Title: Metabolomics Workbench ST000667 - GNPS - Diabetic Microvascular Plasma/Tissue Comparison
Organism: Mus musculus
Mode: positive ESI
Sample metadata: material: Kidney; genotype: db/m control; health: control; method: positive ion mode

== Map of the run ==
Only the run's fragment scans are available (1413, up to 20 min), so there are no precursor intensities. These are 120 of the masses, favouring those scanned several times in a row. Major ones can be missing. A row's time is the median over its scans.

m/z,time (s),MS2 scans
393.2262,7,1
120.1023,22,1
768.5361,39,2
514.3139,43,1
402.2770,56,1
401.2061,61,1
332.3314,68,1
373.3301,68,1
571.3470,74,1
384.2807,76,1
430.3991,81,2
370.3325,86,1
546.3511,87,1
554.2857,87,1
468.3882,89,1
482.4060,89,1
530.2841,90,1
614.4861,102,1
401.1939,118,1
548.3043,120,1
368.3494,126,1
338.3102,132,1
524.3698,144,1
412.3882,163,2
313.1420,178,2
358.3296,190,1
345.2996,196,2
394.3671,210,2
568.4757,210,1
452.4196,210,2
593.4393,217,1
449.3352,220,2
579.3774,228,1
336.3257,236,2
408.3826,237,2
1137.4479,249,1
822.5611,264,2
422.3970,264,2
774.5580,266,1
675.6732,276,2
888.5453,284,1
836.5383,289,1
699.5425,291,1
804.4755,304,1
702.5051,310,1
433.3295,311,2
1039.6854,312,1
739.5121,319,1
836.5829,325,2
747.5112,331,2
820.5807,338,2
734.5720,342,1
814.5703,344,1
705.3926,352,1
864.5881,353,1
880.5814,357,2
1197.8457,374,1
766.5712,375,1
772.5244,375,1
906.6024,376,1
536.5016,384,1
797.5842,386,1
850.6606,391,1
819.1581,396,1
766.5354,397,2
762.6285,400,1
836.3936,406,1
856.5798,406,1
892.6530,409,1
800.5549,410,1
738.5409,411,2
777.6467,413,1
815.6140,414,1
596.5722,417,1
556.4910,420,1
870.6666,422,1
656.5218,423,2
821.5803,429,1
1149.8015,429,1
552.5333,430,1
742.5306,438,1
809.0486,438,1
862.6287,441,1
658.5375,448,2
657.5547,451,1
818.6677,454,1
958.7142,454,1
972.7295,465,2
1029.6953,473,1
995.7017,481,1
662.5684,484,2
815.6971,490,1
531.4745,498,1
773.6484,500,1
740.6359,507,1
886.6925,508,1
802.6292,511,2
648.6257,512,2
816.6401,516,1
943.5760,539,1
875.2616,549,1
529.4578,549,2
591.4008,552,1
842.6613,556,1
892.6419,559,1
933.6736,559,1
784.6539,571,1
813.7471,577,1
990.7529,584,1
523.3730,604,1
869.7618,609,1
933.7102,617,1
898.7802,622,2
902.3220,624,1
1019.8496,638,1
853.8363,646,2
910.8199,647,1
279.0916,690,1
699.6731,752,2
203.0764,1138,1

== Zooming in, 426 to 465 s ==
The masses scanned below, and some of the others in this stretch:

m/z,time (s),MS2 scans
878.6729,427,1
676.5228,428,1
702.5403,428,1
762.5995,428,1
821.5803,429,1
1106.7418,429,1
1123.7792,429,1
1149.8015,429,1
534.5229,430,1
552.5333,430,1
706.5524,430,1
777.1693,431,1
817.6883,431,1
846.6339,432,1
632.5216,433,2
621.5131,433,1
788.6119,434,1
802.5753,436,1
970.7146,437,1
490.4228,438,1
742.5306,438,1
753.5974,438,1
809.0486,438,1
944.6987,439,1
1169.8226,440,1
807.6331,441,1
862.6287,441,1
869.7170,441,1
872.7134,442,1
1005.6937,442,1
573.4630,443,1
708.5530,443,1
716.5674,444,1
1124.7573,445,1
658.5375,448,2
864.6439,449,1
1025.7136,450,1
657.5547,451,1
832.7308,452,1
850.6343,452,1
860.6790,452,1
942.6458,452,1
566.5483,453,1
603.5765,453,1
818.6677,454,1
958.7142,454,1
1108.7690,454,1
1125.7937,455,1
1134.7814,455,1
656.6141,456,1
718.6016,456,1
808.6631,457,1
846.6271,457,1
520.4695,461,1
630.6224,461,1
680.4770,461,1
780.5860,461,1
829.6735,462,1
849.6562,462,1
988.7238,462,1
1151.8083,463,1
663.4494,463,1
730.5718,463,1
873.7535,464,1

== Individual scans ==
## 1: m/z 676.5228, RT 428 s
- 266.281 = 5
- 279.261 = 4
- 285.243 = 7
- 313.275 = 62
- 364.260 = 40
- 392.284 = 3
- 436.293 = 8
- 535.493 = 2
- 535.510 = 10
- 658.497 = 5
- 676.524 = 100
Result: [M+H]+ of C37H74NO7P. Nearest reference: PE O-32:1; the fit is partial.
Assigned peaks: 285.243 C17H33O3+; 313.275 C19H37O3+; 364.260 C18H39NO4P+; 676.524 precursor

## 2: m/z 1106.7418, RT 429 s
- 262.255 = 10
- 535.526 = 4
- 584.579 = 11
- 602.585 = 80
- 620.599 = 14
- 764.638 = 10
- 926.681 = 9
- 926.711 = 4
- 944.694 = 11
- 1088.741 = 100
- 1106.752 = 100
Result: Losses from the precursor: H2O to 1088.741, C6H10O5 to 944.694.

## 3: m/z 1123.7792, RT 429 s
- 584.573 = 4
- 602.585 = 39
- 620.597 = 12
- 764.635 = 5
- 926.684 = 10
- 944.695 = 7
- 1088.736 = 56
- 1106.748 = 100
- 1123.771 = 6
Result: Ion formula probably C58H111N2O18+.

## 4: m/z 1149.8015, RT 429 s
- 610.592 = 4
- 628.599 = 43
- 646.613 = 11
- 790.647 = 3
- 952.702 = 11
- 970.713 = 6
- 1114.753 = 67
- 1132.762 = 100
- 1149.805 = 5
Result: Ion formula probably C60H113N2O18+. This ion alone may not settle the call.

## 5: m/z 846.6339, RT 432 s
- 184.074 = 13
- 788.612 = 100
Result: C50H89NO7P+; most likely C50H88NO7P as [M+H]+. No structure assigned. Estimated probability 0.75.
Assigned peaks: 184.074 C5H15NO4P+; 788.612 C48H85O6P+•

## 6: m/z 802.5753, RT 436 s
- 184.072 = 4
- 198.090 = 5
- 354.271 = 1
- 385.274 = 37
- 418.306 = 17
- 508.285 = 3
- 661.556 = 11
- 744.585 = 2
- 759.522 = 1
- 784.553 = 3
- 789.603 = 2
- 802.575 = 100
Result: The ion is C47H81NO7P+. Estimated probability 0.99.
Assigned peaks: 198.090 C6H17NO4P+; 418.306 C22H45NO4P+; 508.285 C27H43NO6P+; 661.556 C45H73O3+; 802.575 precursor

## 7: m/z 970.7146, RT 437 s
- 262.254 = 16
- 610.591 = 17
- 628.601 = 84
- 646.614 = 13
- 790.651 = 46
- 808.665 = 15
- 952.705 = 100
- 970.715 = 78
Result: C54H100NO13+; most likely C54H99NO13 as [M+H]+. No structure assigned. Estimated probability 0.98.
Assigned peaks: 262.254 C18H32N+; 610.591 C42H76NO+; 646.614 C42H80NO3+; 808.665 C48H90NO8+; 952.705 C54H98NO12+; 970.715 precursor

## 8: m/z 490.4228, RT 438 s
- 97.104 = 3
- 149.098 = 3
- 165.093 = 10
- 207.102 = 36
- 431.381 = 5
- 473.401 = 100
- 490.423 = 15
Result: Losses from the precursor: NH3 to 473.401. Tentative formulas, best first: C31H56NO3+, score 0.54. If C31H56NO3+: assigned ions: 473.401 C31H53O3+, 207.102 C12H15O3+.

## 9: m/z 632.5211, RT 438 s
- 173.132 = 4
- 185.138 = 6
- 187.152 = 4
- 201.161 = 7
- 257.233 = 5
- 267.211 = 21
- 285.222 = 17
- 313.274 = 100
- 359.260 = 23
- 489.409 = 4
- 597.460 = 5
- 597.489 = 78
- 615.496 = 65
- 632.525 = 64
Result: diacylglycerol; DG 16:0_20:5; C39H66O5; [M+NH4]+. Double-bond positions are not determined.
Assigned peaks: 173.132 C13H17+; 267.211 C20H27+; 285.222 C20H29O+; 313.274 C19H37O3+; 359.260 C23H35O3+; 597.489 C39H65O4+; 615.496 C39H67O5+; 632.525 precursor

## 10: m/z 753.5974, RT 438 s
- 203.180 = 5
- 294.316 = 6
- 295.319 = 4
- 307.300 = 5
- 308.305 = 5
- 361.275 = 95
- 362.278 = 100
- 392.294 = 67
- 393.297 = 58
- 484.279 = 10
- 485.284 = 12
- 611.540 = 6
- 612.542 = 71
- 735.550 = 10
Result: Tentative formulas, best first: C43H81N2O8+, score 0.09.

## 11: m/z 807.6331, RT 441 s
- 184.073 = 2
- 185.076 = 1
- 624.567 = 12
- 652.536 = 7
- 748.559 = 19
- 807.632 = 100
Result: [M+Na]+ of SM 40:2;O2, C45H89N2O6P. Estimated probability 0.97.
Assigned peaks: 748.559 C42H80NNaO6P+; 807.632 precursor

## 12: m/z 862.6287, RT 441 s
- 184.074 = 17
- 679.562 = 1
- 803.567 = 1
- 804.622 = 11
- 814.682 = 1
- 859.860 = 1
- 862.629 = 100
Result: PC 42:6, C50H88NO8P, [M+H]+; phosphatidylcholine by its class-specific fragments.
Assigned peaks: 184.074 C5H15NO4P+; 862.629 precursor

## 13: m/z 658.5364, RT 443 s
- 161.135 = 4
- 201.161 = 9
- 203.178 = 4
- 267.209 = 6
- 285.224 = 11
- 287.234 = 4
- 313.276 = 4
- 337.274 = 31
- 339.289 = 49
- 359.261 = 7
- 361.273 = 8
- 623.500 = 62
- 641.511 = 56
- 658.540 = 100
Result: [M+NH4]+ of DG 38:6, C41H68O5 (rule-based lipid annotation). Only the total of carbons and double bonds is known.
Assigned peaks: 267.209 C20H27+; 337.274 C21H37O3+; 339.289 C21H39O3+; 359.261 C26H33N+•; 361.273 C23H37O3+; 641.511 C41H69O5+; 658.540 precursor

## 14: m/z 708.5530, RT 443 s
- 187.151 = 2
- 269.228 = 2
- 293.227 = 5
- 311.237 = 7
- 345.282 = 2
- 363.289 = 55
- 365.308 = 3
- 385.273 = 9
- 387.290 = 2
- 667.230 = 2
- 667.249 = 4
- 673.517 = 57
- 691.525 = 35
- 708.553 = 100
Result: Lipid: DG 20:3_22:6 (C45H70O5, [M+NH4]+). Double-bond positions are not determined.
Assigned peaks: 293.227 C22H29+; 311.237 C22H31O+; 363.289 C23H39O3+; 385.273 C25H37O3+; 673.517 C45H69O4+; 708.553 precursor

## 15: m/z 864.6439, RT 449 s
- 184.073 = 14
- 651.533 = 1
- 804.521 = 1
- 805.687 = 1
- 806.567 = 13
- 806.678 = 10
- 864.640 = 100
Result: [M+H]+ of PC 42:5, C50H90NO8P (rule-based lipid annotation).
Assigned peaks: 184.073 C5H15NO4P+; 806.567 C46H81NO8P+; 864.640 precursor

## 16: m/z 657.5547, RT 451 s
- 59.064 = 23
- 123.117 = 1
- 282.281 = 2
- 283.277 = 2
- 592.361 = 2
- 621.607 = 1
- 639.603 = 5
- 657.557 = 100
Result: Ion formula probably C41H73N2O4+. This ion alone may not settle the call.

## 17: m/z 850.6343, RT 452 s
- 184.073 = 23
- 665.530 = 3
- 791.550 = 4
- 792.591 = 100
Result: Ion formula probably C47H89NNaO10+. This ion alone may not settle the call.

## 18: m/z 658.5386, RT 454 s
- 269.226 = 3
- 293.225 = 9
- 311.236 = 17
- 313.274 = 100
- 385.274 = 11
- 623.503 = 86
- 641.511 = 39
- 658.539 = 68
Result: diacylglycerol; DG 16:0_22:6; C41H68O5; [M+NH4]+. Chain lengths come from the fragments; sn-positions and double-bond positions are open.
Assigned peaks: 293.225 C22H29+; 311.236 C22H31O+; 313.274 C19H37O3+; 385.274 C25H37O3+; 623.503 C41H67O4+; 641.511 C41H69O5+; 658.539 precursor

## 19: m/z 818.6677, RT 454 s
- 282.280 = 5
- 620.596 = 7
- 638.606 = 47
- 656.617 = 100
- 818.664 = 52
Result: Lipid HexCer 40:0;O4 (C46H91NO10, [M+H]+), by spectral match.
Assigned peaks: 282.280 C18H36NO+; 620.596 C40H78NO3+; 638.606 C40H80NO4+; 656.617 C40H82NO5+; 818.664 precursor

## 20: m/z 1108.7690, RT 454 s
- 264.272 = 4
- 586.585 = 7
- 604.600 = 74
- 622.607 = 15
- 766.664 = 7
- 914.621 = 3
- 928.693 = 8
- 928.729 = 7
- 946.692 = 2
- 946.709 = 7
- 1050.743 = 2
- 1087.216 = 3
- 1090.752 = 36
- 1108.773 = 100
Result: The ion is C58H110NO18+.

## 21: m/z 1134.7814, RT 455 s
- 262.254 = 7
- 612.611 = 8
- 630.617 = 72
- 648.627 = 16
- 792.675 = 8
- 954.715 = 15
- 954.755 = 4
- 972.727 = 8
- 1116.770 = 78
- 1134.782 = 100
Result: The ion is C60H112NO18+. Estimated probability 0.98.
Assigned peaks: 262.254 C18H32N+; 630.617 C42H80NO2+; 648.627 C42H82NO3+; 792.675 C48H90NO7+; 1134.782 precursor

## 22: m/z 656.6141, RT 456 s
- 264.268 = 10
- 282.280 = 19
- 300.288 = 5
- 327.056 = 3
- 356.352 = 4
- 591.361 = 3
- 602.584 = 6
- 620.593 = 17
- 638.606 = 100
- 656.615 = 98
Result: The ion is C40H82NO5+. Estimated probability 1.00.
Assigned peaks: 264.268 C18H34N+; 282.280 C18H36NO+; 300.288 C18H38NO2+; 356.352 C22H46NO2+; 638.606 C40H80NO4+; 656.615 precursor

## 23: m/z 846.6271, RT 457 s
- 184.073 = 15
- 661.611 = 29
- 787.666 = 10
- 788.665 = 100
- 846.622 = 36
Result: Ion formula probably C48H90NNaO7P+. This ion alone may not settle the call.

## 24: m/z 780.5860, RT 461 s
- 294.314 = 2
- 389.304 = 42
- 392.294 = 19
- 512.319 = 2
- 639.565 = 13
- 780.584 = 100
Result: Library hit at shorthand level: PE O-40:5 | C45H82NO7P | [M+H]+.
Assigned peaks: 389.304 C25H41O3+; 780.584 precursor

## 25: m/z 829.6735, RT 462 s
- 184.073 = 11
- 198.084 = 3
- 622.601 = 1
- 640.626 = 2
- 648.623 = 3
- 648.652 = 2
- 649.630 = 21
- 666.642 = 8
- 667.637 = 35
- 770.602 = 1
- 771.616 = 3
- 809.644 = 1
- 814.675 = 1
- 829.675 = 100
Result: A weak lead: SM 42:2;O3, C47H93N2O7P, [M+H]+. Estimated probability 0.60.
Assigned peaks: 184.073 C5H15NO4P+; 640.626 C40H82NO4+; 649.630 C46H81O+; 666.642 C42H84NO4+; 829.675 precursor

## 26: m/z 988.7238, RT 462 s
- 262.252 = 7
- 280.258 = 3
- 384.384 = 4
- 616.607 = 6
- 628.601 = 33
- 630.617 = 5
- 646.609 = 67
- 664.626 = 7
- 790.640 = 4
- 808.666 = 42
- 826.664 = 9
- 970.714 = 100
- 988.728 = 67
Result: A weak lead: Hex2Cer 42:2;O3, C54H101NO14, [M+H]+. Estimated probability 0.63.
Assigned peaks: 262.252 C18H32N+; 616.607 C41H78NO2+; 630.617 C42H80NO2+; 664.626 C42H82NO4+; 790.640 C44H88NO10+; 808.666 C48H90NO8+; 826.664 C44H92NO12+; 970.714 C54H100NO13+; 988.728 precursor

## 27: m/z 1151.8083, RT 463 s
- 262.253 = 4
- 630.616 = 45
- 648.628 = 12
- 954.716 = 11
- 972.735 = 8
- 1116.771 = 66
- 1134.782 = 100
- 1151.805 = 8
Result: C60H115N2O18+; most likely C60H111NO18 as [M+NH4]+. No structure assigned. Estimated probability 0.93.
Assigned peaks: 648.628 C42H82NO3+; 972.735 C54H102NO13+; 1134.782 C60H112NO18+; 1151.805 precursor
Possible structures for C60H111NO18 [M+NH4]+ (probability): CCCCCCCCC=CCCCCCCCCCCCCCC(=O)NC(COC1OC(CO)C(OC2OC(CO)C(OC3OC(CO)C(O)C(O)C3O)C(O)C2O)C(O)C1O)C(O)C=CCCCCCCCCCCCCC, p=0.11; iGb3Cer d18:1/24:1, CCCCCCCCC=CCCCCCCCCCCCCCC(=O)NC(COC1OC(CO)C(OC2OC(CO)C(O)C(OC3OC(CO)C(O)C(O)C3O)C2O)C(O)C1O)C(O)C=CCCCCCCCCCCCCC, p=0.05; CCCCCCCCCC=CC(O)C(COC1OC(CO)C(OC2OC(CO)C(OC3OC(CO)C(O)C(O)C3O)C(O)C2O)C(O)C1O)NC(=O)CCCCCCCCCCCCCCCC=CCCCCCCCCCC, p=0.05; CCCCCCCC=CC(O)C(COC1OC(CO)C(OC2OC(CO)C(OC3OC(CO)C(O)C(O)C3O)C(O)C2O)C(O)C1O)NC(=O)CCCCCCCCCCCCCCCCCC=CCCCCCCCCCC, p=0.05; CCCCCC=CC(O)C(COC1OC(CO)C(OC2OC(CO)C(OC3OC(CO)C(O)C(O)C3O)C(O)C2O)C(O)C1O)NC(=O)CCCCCCCCCCCCCCCCCCCC=CCCCCCCCCCC, p=0.04; none of these, p=0.70

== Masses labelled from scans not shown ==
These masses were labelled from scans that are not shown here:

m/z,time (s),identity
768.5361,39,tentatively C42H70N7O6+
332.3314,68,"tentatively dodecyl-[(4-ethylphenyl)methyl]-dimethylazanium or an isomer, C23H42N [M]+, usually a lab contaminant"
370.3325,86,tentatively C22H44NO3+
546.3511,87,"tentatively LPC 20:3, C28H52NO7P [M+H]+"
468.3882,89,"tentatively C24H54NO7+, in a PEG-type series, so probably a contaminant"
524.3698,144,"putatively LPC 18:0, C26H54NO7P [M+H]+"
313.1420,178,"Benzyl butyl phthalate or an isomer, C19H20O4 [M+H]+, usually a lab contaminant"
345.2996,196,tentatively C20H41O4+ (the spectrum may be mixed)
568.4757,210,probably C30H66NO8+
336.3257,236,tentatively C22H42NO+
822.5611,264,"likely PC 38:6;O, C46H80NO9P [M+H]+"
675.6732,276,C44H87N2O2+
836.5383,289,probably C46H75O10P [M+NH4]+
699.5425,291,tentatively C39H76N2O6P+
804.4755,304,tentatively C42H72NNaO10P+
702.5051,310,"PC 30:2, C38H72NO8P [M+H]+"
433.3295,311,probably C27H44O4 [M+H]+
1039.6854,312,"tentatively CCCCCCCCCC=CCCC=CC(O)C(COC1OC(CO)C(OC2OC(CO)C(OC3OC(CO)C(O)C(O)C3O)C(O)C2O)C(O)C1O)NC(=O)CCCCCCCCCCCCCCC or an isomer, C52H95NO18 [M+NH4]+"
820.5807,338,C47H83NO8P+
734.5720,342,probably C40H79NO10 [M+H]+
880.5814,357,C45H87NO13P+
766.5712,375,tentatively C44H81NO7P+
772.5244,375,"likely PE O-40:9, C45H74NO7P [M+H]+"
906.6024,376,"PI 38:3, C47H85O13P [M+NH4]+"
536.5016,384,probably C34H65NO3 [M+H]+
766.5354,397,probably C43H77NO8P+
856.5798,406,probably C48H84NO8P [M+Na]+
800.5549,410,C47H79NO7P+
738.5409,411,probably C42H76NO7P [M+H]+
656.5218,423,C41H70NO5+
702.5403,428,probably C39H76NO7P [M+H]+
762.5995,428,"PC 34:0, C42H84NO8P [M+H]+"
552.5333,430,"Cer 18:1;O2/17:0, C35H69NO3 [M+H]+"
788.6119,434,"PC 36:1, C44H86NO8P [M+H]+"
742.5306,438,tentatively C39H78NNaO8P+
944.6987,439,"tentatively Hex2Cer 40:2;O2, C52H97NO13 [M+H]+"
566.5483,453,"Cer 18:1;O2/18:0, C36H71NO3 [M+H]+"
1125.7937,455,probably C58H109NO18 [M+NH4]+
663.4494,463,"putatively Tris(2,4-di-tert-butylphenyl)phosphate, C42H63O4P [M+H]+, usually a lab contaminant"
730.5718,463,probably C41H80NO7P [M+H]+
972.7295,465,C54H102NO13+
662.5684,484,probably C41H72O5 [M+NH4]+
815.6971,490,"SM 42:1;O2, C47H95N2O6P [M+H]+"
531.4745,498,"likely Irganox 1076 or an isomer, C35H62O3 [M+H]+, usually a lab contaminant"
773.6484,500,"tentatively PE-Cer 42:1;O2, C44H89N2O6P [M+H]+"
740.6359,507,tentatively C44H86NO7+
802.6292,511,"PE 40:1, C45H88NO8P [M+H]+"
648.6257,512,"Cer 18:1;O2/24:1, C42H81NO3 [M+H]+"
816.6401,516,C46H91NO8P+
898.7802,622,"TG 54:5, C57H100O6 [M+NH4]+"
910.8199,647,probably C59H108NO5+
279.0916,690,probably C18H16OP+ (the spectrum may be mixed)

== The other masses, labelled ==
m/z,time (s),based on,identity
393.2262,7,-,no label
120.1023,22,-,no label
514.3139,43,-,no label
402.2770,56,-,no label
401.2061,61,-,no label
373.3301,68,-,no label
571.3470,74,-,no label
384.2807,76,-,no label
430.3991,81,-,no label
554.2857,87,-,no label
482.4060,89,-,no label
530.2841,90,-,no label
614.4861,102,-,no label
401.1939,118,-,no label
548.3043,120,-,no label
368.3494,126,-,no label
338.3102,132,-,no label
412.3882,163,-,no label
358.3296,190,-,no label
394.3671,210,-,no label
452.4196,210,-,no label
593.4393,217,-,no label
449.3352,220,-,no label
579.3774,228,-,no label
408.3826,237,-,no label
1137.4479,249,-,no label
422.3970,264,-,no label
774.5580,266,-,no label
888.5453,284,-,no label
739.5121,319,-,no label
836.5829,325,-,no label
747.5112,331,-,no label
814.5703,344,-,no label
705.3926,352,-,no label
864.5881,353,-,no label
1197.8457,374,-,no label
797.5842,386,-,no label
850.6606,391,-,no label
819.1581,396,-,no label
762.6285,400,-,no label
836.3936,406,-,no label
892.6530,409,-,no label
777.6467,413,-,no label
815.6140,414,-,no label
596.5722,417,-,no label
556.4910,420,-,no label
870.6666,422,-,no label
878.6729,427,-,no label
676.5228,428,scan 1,"tentatively PE O-32:1 or an isomer, C37H74NO7P [M+H]+"
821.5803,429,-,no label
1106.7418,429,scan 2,no label
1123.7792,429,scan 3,tentatively C58H111N2O18+
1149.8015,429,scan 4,tentatively C60H113N2O18+
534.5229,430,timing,probably [M+H-H2O]+ of the molecule that gives 552.5333 (Cer 18:1;O2/17:0)
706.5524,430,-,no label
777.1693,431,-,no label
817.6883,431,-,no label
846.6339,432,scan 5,probably C50H88NO7P [M+H]+
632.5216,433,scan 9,"DG 16:0_20:5, C39H66O5 [M+NH4]+"
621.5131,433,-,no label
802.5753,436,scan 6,C47H81NO7P+
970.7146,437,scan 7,probably C54H99NO13 [M+H]+
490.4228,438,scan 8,no label
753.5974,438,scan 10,no label
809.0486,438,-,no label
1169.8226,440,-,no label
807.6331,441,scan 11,"SM 40:2;O2, C45H89N2O6P [M+Na]+"
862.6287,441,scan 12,"PC 42:6, C50H88NO8P [M+H]+"
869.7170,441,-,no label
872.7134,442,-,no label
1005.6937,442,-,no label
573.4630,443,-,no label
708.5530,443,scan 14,"DG 20:3_22:6, C45H70O5 [M+NH4]+"
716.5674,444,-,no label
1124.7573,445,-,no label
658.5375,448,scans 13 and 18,"DG 38:6, C41H68O5 [M+NH4]+"
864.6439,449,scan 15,"PC 42:5, C50H90NO8P [M+H]+"
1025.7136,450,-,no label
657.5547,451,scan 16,tentatively C41H73N2O4+
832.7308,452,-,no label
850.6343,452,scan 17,tentatively C47H89NNaO10+
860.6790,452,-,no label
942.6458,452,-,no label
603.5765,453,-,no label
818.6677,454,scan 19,"putatively HexCer 40:0;O4, C46H91NO10 [M+H]+"
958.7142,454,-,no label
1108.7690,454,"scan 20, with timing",probably [M+H]+ of the molecule that gives 1125.7937 (C58H109NO18)
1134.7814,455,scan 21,C60H112NO18+
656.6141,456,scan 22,C40H82NO5+
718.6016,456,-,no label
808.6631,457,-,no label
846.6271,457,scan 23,tentatively C48H90NNaO7P+
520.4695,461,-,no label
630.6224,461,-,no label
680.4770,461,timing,"probably [M+NH4]+ of the molecule that gives 663.4494 (putatively Tris(2,4-di-tert-butylphenyl)phosphate), usually a lab contaminant"
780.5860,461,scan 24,"putatively PE O-40:5, C45H82NO7P [M+H]+"
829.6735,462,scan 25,"tentatively SM 42:2;O3, C47H93N2O7P [M+H]+"
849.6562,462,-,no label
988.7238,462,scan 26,"tentatively Hex2Cer 42:2;O3, C54H101NO14 [M+H]+"
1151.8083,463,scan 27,probably C60H111NO18 [M+NH4]+
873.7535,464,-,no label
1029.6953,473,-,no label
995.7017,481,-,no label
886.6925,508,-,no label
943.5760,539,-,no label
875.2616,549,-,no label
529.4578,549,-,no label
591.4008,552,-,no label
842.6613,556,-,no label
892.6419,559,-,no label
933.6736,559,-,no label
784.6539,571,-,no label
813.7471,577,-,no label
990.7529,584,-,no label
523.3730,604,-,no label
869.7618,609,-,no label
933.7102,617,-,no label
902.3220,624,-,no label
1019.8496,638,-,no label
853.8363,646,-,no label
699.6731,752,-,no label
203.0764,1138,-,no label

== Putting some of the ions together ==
- At 430 s, 2 masses probably come from one molecule, Cer 18:1;O2/17:0 (C35H69NO3): 552.5333 [M+H]+ and 534.5229 [M+H-H2O]+.
- At 455 s, 2 masses probably come from one molecule, C58H109NO18: 1125.7937 [M+NH4]+ and 1108.7690 [M+H]+.
- At 463 s, 2 masses probably come from one molecule, putatively Tris(2,4-di-tert-butylphenyl)phosphate (C42H63O4P), usually a lab contaminant: 663.4494 [M+H]+ and 680.4770 [M+NH4]+.